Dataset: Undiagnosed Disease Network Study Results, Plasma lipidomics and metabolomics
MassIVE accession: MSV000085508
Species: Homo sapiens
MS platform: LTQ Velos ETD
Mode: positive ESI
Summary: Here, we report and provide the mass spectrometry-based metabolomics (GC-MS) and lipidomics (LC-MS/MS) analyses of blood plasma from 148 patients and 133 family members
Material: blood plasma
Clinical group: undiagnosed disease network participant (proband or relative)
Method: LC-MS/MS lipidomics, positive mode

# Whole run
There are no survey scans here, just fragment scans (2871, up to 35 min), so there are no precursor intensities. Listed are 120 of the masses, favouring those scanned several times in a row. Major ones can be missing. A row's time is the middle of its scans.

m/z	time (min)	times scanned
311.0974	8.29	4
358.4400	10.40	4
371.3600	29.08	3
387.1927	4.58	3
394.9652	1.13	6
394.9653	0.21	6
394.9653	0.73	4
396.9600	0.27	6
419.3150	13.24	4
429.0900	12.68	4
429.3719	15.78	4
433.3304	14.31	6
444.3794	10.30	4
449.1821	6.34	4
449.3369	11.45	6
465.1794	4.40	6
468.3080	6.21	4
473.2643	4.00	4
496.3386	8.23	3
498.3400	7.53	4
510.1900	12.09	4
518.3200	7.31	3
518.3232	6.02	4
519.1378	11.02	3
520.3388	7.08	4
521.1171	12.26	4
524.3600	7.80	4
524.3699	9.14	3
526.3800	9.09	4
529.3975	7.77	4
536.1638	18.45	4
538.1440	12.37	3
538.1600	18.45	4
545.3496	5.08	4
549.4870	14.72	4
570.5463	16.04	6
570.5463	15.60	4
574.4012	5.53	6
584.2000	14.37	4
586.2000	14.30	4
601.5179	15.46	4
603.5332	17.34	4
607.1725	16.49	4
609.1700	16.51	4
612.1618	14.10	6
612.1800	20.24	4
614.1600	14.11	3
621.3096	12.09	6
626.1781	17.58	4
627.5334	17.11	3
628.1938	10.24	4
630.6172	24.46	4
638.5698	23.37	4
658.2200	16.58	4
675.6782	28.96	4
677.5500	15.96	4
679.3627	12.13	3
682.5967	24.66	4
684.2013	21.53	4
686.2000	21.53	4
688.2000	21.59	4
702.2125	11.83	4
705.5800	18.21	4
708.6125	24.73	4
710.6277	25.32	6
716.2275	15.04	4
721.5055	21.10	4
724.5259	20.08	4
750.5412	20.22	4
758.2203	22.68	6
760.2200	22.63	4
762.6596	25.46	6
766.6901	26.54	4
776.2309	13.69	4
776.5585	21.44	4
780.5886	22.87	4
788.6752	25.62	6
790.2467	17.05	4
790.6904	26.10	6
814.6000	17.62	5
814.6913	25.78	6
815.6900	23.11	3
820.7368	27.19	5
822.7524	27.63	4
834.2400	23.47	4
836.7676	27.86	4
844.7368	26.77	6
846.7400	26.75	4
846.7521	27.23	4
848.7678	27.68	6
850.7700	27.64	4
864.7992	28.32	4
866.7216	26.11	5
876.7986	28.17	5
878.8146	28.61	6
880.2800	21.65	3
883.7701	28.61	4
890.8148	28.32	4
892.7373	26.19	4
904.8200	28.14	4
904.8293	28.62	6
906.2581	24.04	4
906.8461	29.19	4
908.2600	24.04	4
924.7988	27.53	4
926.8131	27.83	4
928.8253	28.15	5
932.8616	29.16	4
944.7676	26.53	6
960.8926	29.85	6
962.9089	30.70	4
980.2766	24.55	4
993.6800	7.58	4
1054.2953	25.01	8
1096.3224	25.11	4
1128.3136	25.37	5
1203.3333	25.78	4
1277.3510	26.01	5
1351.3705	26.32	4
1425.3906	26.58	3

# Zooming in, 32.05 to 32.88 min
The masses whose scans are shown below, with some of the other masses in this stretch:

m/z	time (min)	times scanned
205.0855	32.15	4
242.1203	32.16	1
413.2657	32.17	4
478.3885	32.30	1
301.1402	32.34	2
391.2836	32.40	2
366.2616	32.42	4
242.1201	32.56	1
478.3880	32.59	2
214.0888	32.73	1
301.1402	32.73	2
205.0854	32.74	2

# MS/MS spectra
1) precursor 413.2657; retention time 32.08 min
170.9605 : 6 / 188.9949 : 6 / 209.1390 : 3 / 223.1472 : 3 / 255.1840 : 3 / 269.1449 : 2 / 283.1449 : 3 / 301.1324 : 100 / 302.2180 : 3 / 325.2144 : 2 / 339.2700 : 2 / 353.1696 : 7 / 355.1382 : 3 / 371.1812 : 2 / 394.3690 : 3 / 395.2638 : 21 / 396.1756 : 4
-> Best ion formula, uncertain: C24H38NaO4+. A better scan would help confirm this. Some main peaks are unassigned, so the spectrum may be mixed.

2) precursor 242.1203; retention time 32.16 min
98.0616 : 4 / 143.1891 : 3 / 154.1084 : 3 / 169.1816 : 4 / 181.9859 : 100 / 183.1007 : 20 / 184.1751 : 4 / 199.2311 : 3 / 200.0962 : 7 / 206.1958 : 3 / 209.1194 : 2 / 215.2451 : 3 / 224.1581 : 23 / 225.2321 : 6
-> Best ion formula, uncertain: C12H20NO2S+. A better scan would help confirm this. Some main peaks are unassigned, so the spectrum may be mixed.

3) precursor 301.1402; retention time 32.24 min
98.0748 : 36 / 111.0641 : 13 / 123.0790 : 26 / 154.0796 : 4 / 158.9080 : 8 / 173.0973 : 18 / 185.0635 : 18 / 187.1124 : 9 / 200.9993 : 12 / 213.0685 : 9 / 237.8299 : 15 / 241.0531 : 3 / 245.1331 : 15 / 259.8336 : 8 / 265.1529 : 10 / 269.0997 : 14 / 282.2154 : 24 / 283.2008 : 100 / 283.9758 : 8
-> Best ion formula, uncertain: C16H22NaO4+. A better scan would help confirm this. Some main peaks are unassigned, so the spectrum may be mixed.

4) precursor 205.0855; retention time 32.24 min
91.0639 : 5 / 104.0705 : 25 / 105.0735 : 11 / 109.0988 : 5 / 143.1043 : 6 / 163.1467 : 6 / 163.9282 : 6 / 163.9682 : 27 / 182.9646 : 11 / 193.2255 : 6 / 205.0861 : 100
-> Best ion formula, uncertain: C12H13O3+. A better scan would help confirm this.

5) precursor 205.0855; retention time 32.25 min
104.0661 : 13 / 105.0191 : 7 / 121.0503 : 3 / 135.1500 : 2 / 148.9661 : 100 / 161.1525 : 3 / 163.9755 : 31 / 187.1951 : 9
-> Best ion formula, uncertain: C12H13O3+. A better scan would help confirm this. Some main peaks are unassigned, so the spectrum may be mixed.

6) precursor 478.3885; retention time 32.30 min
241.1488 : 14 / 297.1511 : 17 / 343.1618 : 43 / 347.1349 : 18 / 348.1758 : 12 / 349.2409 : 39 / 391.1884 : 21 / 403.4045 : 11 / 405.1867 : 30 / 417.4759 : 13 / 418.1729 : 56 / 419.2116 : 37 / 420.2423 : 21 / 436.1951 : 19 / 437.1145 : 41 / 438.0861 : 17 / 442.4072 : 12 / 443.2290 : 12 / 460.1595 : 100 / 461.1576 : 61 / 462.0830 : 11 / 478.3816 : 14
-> Best ion formula, uncertain: C29H52NO4+. A better scan would help confirm this. Some main peaks are unassigned, so the spectrum may be mixed.

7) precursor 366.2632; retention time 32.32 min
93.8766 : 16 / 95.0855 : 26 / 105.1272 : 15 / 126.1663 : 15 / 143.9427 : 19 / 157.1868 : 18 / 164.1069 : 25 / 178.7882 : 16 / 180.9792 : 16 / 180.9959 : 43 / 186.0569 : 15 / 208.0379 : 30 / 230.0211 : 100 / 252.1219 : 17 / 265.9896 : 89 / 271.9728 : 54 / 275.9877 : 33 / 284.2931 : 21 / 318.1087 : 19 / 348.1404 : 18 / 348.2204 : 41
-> Best ion formula, uncertain: C21H36NO4+. A better scan would help confirm this.

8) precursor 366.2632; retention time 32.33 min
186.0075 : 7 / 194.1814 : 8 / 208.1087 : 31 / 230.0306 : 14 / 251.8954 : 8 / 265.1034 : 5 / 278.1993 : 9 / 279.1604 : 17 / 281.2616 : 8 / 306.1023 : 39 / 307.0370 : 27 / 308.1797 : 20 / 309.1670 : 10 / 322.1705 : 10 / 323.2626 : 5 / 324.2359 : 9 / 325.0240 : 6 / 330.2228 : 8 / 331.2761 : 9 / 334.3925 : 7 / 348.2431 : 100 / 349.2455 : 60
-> Best ion formula, uncertain: C21H36NO4+. A better scan would help confirm this. Some main peaks are unassigned, so the spectrum may be mixed.

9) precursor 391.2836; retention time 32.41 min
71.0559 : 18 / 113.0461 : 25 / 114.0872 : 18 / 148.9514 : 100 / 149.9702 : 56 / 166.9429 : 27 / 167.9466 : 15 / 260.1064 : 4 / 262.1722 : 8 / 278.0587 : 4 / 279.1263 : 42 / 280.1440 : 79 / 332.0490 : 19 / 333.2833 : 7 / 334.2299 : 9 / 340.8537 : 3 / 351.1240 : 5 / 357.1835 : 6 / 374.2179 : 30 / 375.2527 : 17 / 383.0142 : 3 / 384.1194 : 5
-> Best ion formula, uncertain: C24H39O4+. A better scan would help confirm this. Some main peaks are unassigned, so the spectrum may be mixed.

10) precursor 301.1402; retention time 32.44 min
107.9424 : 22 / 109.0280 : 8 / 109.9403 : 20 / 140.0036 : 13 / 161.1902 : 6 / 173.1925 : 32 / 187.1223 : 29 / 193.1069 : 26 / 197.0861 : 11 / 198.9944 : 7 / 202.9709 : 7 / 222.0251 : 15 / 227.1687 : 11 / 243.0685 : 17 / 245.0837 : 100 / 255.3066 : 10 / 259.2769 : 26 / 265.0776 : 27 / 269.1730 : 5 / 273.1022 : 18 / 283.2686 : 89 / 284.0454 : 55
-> Best ion formula, uncertain: C16H22NaO4+. A better scan would help confirm this. Some main peaks are unassigned, so the spectrum may be mixed.

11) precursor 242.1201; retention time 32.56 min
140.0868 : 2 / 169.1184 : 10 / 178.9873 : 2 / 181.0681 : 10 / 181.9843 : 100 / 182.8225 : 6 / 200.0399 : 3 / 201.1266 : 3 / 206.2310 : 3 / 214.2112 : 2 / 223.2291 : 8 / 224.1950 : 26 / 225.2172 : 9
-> Best ion formula, uncertain: C12H20NO2S+. A better scan would help confirm this. Some main peaks are unassigned, so the spectrum may be mixed.

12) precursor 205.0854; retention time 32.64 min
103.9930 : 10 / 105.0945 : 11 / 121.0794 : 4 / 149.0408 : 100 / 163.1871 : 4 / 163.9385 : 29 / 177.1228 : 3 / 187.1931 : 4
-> The ion is C12H13O3+. A better scan would help confirm this. Some main peaks are unassigned, so the spectrum may be mixed.

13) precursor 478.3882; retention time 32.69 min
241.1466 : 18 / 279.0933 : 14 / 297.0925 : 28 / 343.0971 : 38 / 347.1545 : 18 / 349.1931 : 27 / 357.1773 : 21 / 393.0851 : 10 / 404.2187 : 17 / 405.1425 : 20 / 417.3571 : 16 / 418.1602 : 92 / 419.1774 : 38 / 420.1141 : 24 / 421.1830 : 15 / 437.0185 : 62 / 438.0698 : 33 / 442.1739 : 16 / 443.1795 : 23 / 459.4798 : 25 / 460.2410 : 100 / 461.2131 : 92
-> Best ion formula, uncertain: C29H52NO4+. A better scan would help confirm this. Some main peaks are unassigned, so the spectrum may be mixed.

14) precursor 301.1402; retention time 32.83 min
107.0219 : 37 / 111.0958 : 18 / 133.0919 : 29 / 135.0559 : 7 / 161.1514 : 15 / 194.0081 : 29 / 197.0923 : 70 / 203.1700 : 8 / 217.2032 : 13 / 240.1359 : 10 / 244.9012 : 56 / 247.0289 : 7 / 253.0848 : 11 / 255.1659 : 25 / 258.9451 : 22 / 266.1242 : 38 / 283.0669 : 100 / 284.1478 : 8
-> Best ion formula, uncertain: C16H22NaO4+. A better scan would help confirm this. Some main peaks are unassigned, so the spectrum may be mixed.

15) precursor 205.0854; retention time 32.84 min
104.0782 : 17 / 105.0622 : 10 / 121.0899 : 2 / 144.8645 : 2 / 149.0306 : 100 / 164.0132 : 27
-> The ion is C12H13O3+. A better scan would help confirm this. Some main peaks are unassigned, so the spectrum may be mixed.

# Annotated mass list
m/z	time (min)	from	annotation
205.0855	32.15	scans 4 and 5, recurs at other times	tentatively C12H13O3+ (perhaps background, or a peak's tail)
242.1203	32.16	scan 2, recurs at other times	tentatively C12H20NO2S+ (the spectrum may be mixed) (perhaps background, or a peak's tail)
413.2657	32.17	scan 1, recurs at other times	tentatively C24H38NaO4+ (the spectrum may be mixed) (perhaps background, or a peak's tail)
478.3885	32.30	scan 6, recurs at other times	tentatively C29H52NO4+ (the spectrum may be mixed) (perhaps background, or a peak's tail)
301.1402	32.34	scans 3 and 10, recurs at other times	tentatively C16H22NaO4+ (the spectrum may be mixed) (perhaps background, or a peak's tail)
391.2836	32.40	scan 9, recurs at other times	tentatively C24H39O4+ (the spectrum may be mixed) (perhaps background, or a peak's tail)
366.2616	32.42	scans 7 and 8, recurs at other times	tentatively C21H36NO4+ (perhaps background, or a peak's tail)
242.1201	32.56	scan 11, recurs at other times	tentatively C12H20NO2S+ (the spectrum may be mixed) (perhaps background, or a peak's tail)
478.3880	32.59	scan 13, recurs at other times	tentatively C29H52NO4+ (the spectrum may be mixed) (perhaps background, or a peak's tail)
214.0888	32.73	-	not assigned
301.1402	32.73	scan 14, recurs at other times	tentatively C16H22NaO4+ (the spectrum may be mixed) (perhaps background, or a peak's tail)
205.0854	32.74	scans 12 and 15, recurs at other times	probably C12H13O3+ (the spectrum may be mixed) (perhaps background, or a peak's tail)